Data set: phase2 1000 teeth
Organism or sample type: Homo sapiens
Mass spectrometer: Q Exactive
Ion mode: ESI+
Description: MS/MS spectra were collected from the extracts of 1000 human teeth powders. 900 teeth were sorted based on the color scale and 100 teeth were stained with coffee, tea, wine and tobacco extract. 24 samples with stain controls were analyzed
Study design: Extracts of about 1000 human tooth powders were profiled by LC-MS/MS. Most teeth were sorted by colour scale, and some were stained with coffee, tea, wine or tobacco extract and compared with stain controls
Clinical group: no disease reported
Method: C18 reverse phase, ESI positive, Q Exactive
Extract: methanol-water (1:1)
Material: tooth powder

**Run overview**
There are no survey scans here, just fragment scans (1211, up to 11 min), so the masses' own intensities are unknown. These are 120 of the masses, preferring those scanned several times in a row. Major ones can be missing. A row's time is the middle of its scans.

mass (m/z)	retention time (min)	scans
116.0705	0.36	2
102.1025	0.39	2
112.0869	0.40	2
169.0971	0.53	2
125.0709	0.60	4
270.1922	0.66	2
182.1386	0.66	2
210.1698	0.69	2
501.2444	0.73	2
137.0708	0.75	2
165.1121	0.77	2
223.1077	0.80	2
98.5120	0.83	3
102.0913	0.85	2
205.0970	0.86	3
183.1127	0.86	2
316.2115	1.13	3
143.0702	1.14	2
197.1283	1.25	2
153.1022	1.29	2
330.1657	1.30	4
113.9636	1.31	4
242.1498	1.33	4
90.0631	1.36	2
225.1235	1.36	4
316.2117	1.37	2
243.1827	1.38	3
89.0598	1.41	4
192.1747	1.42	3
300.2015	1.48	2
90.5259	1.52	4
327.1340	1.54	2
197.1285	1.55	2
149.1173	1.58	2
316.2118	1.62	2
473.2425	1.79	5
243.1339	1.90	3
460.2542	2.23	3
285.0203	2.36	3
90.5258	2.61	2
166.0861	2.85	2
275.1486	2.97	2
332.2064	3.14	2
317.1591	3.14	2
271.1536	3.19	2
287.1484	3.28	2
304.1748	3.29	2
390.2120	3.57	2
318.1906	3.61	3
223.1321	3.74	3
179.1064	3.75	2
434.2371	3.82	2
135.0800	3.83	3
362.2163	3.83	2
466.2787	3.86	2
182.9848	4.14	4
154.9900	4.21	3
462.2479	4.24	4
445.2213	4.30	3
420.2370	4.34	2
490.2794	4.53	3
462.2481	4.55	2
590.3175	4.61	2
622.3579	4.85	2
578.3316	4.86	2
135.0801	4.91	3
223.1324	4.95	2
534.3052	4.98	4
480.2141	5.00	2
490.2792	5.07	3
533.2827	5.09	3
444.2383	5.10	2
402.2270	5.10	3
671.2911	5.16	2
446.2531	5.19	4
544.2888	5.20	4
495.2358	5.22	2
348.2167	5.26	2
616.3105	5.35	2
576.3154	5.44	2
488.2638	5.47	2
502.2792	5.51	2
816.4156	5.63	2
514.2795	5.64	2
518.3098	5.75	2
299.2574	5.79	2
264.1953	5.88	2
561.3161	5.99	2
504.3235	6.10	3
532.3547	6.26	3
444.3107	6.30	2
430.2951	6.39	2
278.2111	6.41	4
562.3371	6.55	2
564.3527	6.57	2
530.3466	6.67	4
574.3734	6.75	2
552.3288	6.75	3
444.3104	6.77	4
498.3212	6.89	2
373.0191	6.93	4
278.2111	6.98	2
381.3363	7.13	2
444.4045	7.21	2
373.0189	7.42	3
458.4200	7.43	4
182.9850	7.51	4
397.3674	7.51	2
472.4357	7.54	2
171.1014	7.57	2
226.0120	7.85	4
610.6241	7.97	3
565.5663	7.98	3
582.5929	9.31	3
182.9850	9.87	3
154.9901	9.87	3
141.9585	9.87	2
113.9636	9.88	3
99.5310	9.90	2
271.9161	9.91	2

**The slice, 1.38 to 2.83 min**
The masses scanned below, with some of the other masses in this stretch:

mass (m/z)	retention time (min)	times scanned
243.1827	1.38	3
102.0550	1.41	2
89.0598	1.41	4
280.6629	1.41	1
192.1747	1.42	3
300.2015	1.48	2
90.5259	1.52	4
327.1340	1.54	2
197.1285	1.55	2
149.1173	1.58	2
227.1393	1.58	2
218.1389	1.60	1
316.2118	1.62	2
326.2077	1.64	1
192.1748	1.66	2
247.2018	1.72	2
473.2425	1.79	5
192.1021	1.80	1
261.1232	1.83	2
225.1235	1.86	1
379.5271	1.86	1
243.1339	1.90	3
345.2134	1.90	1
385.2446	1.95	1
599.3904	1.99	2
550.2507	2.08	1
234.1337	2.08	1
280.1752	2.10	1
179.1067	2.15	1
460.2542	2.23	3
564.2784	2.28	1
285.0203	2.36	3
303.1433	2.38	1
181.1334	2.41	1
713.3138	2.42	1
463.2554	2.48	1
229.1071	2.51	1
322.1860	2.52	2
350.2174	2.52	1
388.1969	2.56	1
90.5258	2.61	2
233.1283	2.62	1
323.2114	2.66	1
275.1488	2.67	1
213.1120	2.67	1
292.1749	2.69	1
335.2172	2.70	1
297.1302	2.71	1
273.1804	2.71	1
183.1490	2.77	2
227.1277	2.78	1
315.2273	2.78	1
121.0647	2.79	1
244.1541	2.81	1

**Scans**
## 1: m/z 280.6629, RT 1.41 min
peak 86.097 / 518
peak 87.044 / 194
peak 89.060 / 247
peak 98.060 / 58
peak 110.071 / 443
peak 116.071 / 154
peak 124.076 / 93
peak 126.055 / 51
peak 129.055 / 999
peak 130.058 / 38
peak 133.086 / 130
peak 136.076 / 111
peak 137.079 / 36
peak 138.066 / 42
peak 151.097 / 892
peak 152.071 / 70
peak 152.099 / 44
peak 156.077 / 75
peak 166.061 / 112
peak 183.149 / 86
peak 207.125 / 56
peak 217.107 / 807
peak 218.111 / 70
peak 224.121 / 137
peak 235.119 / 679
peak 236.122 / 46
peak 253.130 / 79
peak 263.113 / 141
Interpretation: No confident match or formula.

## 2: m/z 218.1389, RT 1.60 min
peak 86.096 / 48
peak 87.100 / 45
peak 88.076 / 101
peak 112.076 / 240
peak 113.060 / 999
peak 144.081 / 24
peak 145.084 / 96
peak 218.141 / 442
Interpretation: Best ion formula, uncertain: C10H20NO4+.
Peak formulas, by exact mass:
86.096: C5H12N+
88.076: C4H10NO+
112.076: C6H10NO+
113.060: C6H9O2+
218.141: C10H20NO4+ (precursor)

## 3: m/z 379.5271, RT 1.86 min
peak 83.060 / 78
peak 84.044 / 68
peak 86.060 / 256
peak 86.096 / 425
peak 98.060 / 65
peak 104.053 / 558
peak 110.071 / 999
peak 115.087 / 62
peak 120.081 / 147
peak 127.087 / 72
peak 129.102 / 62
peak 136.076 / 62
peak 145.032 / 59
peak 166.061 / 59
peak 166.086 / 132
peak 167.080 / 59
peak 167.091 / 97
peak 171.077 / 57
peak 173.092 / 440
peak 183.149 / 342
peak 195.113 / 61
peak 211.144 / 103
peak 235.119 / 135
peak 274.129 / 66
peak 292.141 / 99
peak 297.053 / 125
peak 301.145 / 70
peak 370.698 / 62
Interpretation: Low-mass fragments fit 136.076 C8H10NO+, 129.102 C6H13N2O+, 127.087 C6H11N2O+, 120.081 C8H10N+, 115.087 C5H11N2O+, 86.096 C5H12N+, 86.060 C4H8NO+, 84.044 C4H6NO+, 83.060 C4H7N2+. Possible markers: 86.096 (leucine or isoleucine immonium).

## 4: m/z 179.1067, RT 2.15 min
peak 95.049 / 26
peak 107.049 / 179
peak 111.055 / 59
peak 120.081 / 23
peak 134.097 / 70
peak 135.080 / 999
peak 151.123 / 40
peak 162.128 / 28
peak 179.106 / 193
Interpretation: Best ion formula, uncertain: C11H15O2+. Another ion of the same compound would help confirm this.
Peak formulas, by exact mass:
107.049: C7H7O+ (C4H8O lost)
135.080: C9H11O+ (C2H4O lost)
179.106: C11H15O2+ (precursor)

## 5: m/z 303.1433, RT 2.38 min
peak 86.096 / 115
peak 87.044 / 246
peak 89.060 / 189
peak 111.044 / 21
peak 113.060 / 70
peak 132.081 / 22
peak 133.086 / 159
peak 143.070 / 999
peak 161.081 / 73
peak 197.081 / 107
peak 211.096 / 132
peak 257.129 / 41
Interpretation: Low-mass fragments fit 143.070 C7H11O3+, 89.060 C4H9O2+, 87.044 C4H7O2+, 86.096 C5H12N+. Possible markers: 89.060 (polyethylene glycol unit).

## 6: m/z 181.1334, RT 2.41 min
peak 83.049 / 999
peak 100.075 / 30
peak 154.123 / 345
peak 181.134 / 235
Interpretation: The ion is C10H17N2O+.
Peak formulas, by exact mass:
83.049: C5H7O+ (C5H10N2 lost)
154.123: C9H16NO+ (HCN lost)
181.134: C10H17N2O+ (precursor)
Candidates for C10H16N2O [M+H]+, with the chance of each:
13% CC(C)C(C#N)NC(=O)C1(C)CC1
3% N-[(1S)-1-cyano-2-methylpropyl]-2-methylbut-2-enamide, CC=C(C)C(=O)NC(C#N)C(C)C
84% not listed

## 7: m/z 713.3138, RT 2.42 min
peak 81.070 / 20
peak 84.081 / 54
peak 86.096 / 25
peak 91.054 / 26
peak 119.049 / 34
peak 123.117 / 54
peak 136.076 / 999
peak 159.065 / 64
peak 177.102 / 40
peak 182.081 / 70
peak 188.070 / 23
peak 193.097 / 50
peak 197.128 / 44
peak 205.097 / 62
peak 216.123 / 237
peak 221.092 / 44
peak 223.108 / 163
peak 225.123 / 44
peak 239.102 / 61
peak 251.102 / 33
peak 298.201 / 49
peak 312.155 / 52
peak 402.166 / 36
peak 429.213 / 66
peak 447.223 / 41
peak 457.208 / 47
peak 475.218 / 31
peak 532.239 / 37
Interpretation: Ion C34H45N6O11+, likely [M+H]+ of C34H44N6O11; structure open. Class: Polypeptides.
Peak formulas, by exact mass:
84.081: C5H10N+
123.117: C9H15+
136.076: C8H10NO+
159.065: C7H11O4+
177.102: C10H13N2O+
182.081: C9H12NO3+
193.097: C10H13N2O2+
197.128: C10H17N2O2+
205.097: C11H13N2O2+
216.123: C10H18NO4+
221.092: C11H13N2O3+
223.108: C11H15N2O3+
225.123: C11H17N2O3+
239.102: C11H15N2O4+
298.201: C16H28NO4+
312.155: C14H22N3O5+
Candidates for C34H44N6O11 [M+H]+, with the chance of each:
14% CC(C)CC(NC(=O)C1CCC(=O)N1)C(=O)NC(CO)C(=O)NC(Cc1ccc(O)cc1)C(=O)NCC(=O)NC(Cc1ccc(O)cc1)C(=O)O (in silico)
4% CCC(C)C(NC(=O)C1CCC(=O)N1)C(=O)NC(CO)C(=O)NC(Cc1ccc(O)cc1)C(=O)NCC(=O)NC(Cc1ccc(O)cc1)C(=O)O (in silico)
82% not listed

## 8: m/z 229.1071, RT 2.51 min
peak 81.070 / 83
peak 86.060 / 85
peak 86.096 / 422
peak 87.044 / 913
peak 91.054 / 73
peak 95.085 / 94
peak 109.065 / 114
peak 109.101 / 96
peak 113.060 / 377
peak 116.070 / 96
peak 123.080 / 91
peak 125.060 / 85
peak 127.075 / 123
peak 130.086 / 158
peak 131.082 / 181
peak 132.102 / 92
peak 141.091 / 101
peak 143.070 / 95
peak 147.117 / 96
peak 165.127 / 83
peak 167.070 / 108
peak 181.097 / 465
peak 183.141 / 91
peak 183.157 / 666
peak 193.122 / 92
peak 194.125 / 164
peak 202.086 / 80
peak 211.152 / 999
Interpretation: Low-mass fragments fit 143.070 C7H11O3+, 127.075 C7H11O2+, 125.060 C7H9O2+, 123.080 C8H11O+, 113.060 C6H9O2+, 109.101 C8H13+, 95.085 C7H11+, 91.054 C7H7+, 87.044 C4H7O2+, 86.096 C5H12N+, 86.060 C4H8NO+, 81.070 C6H9+. Possible markers: 86.096 (leucine or isoleucine immonium).

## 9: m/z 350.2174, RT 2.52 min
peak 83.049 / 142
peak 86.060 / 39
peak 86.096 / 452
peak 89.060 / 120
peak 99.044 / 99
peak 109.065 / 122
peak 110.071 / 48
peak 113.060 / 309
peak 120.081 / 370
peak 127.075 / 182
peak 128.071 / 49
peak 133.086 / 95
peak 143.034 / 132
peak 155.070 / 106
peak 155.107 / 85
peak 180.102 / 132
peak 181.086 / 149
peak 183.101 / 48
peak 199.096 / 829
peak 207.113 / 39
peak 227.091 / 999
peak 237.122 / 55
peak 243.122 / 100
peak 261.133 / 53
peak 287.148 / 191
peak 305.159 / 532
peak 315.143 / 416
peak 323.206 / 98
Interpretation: Best ion formula, uncertain: C16H32NO7+. This scan alone may not settle the call.
Peak formulas, by exact mass:
83.049: C5H7O+
89.060: C4H9O2+
99.044: C5H7O2+
109.065: C7H9O+
113.060: C6H9O2+
127.075: C7H11O2+
133.086: C6H13O3+
143.034: C6H7O4+
155.070: C8H11O3+
155.107: C9H15O2+
180.102: C10H14NO2+
181.086: C10H13O3+
183.101: C10H15O3+
261.133: C12H21O6+ (C4H11NO lost)
287.148: C14H23O6+
305.159: C14H25O7+ (C2H7N lost)
323.206: C15H31O7+ (HCN lost)

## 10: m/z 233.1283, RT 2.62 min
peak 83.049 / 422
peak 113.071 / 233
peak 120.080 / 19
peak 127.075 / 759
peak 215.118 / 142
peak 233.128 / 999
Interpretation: The ion is C13H17N2O2+.
Peak formulas, by exact mass:
83.049: C5H7O+
113.071: C5H9N2O+
127.075: C7H11O2+
215.118: C13H15N2O+ (H2O lost)
233.128: C13H17N2O2+ (precursor)

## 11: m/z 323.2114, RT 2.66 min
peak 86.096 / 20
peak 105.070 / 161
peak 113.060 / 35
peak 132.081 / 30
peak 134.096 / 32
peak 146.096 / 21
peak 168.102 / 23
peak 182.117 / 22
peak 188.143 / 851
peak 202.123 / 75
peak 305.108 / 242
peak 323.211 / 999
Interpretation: Likely CC(=O)N(c1ccccc1)C1CCN(CCc2ccccc2)CC1 (C21H26N2O, [M+H]+).
Peak formulas, by exact mass:
105.070: C8H9+ from *CCc1ccccc1
188.143: C13H18N+ from *C1CCN(CCc2ccccc2)CC1
202.123: C13H16NO+
323.211: C21H27N2O+ (precursor)
Candidates for C21H26N2O [M+H]+, with the chance of each:
75% CC(=O)N(c1ccccc1)C1CCN(CCc2ccccc2)CC1
25% not listed

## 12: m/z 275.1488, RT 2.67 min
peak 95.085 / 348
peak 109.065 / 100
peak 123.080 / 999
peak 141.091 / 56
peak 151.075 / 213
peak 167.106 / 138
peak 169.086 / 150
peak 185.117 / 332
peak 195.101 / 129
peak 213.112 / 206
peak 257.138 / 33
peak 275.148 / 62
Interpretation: The ion is C13H23O6+.
Peak formulas, by exact mass:
95.085: C7H11+
109.065: C7H9O+
123.080: C8H11O+
141.091: C8H13O2+
151.075: C9H11O2+
167.106: C10H15O2+
169.086: C9H13O3+
185.117: C10H17O3+ (C3H6O3 lost)
195.101: C11H15O3+
213.112: C11H17O4+ (C2H6O2 lost)
275.148: C13H23O6+ (precursor)

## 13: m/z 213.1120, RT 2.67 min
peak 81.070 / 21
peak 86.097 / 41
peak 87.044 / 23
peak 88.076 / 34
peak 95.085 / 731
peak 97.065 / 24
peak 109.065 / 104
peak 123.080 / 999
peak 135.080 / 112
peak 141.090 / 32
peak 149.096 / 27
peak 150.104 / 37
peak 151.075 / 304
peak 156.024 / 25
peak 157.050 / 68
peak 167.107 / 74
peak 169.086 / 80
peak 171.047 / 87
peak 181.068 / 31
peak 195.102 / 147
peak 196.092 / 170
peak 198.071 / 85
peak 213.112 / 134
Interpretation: The ion is C11H17O4+.
Peak formulas, by exact mass:
95.085: C7H11+
109.065: C7H9O+
123.080: C8H11O+ (C3H6O3 lost)
135.080: C9H11O+ (C2H6O3 lost)
151.075: C9H11O2+ (C2H6O2 lost)
157.050: C7H9O4+ (C4H8 lost)
167.107: C10H15O2+ (CH2O2 lost)
169.086: C9H13O3+ (C2H4O lost)
195.102: C11H15O3+ (H2O lost)
213.112: C11H17O4+ (precursor)

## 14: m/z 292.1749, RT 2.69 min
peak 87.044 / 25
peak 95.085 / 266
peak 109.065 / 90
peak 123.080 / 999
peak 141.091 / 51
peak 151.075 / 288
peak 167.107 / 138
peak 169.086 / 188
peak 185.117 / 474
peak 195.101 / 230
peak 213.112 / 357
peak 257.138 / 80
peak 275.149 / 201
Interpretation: Ion C13H26NO6+, likely [M+NH4]+ of C13H22O6; structure open.
Peak formulas, by exact mass:
95.085: C7H11+
109.065: C7H9O+
123.080: C8H11O+
141.091: C8H13O2+
151.075: C9H11O2+
167.107: C10H15O2+
185.117: C10H17O3+
195.101: C11H15O3+
213.112: C11H17O4+
257.138: C13H21O5+ (H2O + NH3 lost)
275.149: C13H23O6+ (NH3 lost)

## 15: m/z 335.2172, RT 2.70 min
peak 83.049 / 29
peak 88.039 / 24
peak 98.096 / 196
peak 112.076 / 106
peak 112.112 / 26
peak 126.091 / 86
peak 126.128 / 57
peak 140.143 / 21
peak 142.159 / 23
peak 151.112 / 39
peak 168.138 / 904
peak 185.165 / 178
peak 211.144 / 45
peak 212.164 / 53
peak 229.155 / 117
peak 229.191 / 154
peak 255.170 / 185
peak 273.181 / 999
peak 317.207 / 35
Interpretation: Ion C15H31N2O6+, likely [M+H]+ of C15H30N2O6; structure open. Class: Carboxylic acids and derivatives.
Peak formulas, by exact mass:
98.096: C6H12N+
112.076: C6H10NO+
126.091: C7H12NO+
126.128: C8H16N+
168.138: C10H18NO+
185.165: C10H21N2O+
212.164: C12H22NO2+
229.155: C11H21N2O3+
229.191: C12H25N2O2+
255.170: C13H23N2O3+
273.181: C13H25N2O4+ (C2H6O2 lost)
Candidates for C15H30N2O6 [M+H]+, with the chance of each:
19% CC(CCNC(=O)OCCO)CC(C)(C)CNC(=O)OCCO
11% CC(CNC(=O)OCCO)CC(C)(C)CCNC(=O)OCCO
4% O=C(NCCCCCCCCCNC(=O)OCCO)OCCO (in silico)
66% not listed

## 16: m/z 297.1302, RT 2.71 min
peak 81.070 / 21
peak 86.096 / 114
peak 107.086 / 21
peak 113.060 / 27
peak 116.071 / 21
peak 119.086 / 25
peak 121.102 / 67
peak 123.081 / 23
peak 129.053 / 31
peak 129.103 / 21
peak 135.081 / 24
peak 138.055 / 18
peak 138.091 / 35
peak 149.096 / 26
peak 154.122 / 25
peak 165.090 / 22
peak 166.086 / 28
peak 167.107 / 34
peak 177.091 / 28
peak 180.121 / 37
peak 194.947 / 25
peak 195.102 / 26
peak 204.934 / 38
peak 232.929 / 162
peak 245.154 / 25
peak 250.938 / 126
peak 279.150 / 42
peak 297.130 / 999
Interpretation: Comes out with scan 14, and the two masses fit one molecule, C13H22O6, as [M+NH4]+ there and [M+Na]+ here. Going by this scan only: Low-mass fragments fit 135.081 C9H11O+, 129.103 C6H13N2O+, 123.081 C8H11O+, 121.102 C9H13+, 119.086 C9H11+, 116.071 C5H10NO2+, 113.060 C6H9O2+, 107.086 C8H11+, 86.096 C5H12N+, 81.070 C6H9+. Possible markers: 86.096 (leucine or isoleucine immonium).

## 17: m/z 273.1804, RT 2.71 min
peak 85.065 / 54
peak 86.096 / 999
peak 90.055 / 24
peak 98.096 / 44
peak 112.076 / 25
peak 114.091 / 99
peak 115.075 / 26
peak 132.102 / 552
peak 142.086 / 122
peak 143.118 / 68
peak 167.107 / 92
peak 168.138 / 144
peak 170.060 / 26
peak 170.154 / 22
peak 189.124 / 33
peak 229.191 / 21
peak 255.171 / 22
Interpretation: The ion is C13H25N2O4+. Class: Carboxylic acids and derivatives.
Peak formulas, by exact mass:
85.065: C5H9O+
86.096: C5H12N+
98.096: C6H12N+
114.091: C6H12NO+
132.102: C6H14NO2+
142.086: C7H12NO2+
143.118: C7H15N2O+
167.107: C10H15O2+
168.138: C10H18NO+

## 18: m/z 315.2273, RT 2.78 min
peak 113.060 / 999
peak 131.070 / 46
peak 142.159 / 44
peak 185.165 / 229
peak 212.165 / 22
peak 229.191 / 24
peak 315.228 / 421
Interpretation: Ion C16H31N2O4+, likely [M+H]+ of C16H30N2O4; structure open.
Peak formulas, by exact mass:
113.060: C6H9O2+
131.070: C6H11O3+
142.159: C9H20N+
185.165: C10H21N2O+
315.228: C16H31N2O4+ (precursor)

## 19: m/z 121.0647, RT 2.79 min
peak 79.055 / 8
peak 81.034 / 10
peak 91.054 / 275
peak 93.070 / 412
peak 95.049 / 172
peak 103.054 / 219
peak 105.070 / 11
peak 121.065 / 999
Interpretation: The ion is C8H9O+. Class: Benzene and substituted derivatives.
Peak formulas, by exact mass:
91.054: C7H7+ (CH2O lost)
93.070: C7H9+ (CO lost)
95.049: C6H7O+ (C2H2 lost)
103.054: C8H7+ (H2O lost)
121.065: C8H9O+ (precursor)

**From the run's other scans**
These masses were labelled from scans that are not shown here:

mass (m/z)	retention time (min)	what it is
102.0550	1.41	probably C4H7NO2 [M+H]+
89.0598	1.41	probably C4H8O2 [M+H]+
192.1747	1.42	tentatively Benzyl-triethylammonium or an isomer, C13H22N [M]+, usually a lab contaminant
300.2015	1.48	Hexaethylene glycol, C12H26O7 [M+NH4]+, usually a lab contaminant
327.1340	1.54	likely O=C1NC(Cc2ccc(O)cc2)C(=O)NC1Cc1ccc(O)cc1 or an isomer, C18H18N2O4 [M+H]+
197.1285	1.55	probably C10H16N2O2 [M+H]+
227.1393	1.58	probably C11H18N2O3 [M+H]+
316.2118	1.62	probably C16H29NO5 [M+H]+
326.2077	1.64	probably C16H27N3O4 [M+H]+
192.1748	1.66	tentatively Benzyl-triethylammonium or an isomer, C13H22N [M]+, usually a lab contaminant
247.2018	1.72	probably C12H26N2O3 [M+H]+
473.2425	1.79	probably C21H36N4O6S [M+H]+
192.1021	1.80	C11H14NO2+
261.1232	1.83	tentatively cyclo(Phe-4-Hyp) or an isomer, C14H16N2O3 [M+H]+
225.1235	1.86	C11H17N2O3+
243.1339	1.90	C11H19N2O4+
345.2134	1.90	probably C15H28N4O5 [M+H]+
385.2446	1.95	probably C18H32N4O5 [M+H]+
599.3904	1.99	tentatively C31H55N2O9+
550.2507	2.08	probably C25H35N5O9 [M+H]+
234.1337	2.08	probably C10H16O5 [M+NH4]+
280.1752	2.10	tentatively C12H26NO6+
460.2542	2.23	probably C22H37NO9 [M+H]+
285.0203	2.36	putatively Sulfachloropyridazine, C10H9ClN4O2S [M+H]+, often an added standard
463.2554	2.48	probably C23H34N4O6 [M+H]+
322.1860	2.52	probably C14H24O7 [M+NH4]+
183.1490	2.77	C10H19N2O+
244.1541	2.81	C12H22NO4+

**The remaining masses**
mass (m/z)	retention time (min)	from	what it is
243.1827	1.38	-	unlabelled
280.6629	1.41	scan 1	unlabelled
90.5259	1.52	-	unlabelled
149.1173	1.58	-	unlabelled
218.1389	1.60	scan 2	tentatively C10H20NO4+
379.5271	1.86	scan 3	unlabelled
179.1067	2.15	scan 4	tentatively C11H15O2+
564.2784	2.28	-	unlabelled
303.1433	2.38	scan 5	unlabelled
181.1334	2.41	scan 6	C10H17N2O+
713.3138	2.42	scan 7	probably C34H44N6O11 [M+H]+
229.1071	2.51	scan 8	unlabelled
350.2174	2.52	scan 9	tentatively C16H32NO7+
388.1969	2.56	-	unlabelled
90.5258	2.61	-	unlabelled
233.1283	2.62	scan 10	C13H17N2O2+
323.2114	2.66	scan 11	likely CC(=O)N(c1ccccc1)C1CCN(CCc2ccccc2)CC1, C21H26N2O [M+H]+
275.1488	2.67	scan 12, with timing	probably [M+H]+ of the molecule that gives 292.1749 (C13H22O6)
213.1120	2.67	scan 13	C11H17O4+
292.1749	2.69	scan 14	probably C13H22O6 [M+NH4]+
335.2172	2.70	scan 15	probably C15H30N2O6 [M+H]+
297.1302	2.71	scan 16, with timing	probably [M+Na]+ of the molecule that gives 292.1749 (C13H22O6)
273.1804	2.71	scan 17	C13H25N2O4+
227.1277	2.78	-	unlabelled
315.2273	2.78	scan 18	probably C16H30N2O4 [M+H]+
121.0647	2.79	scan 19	C8H9O+

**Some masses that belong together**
- At 2.69 min, 3 masses probably come from one molecule, C13H22O6: 292.1749 [M+NH4]+, 275.1488 [M+H]+ and 297.1302 [M+Na]+.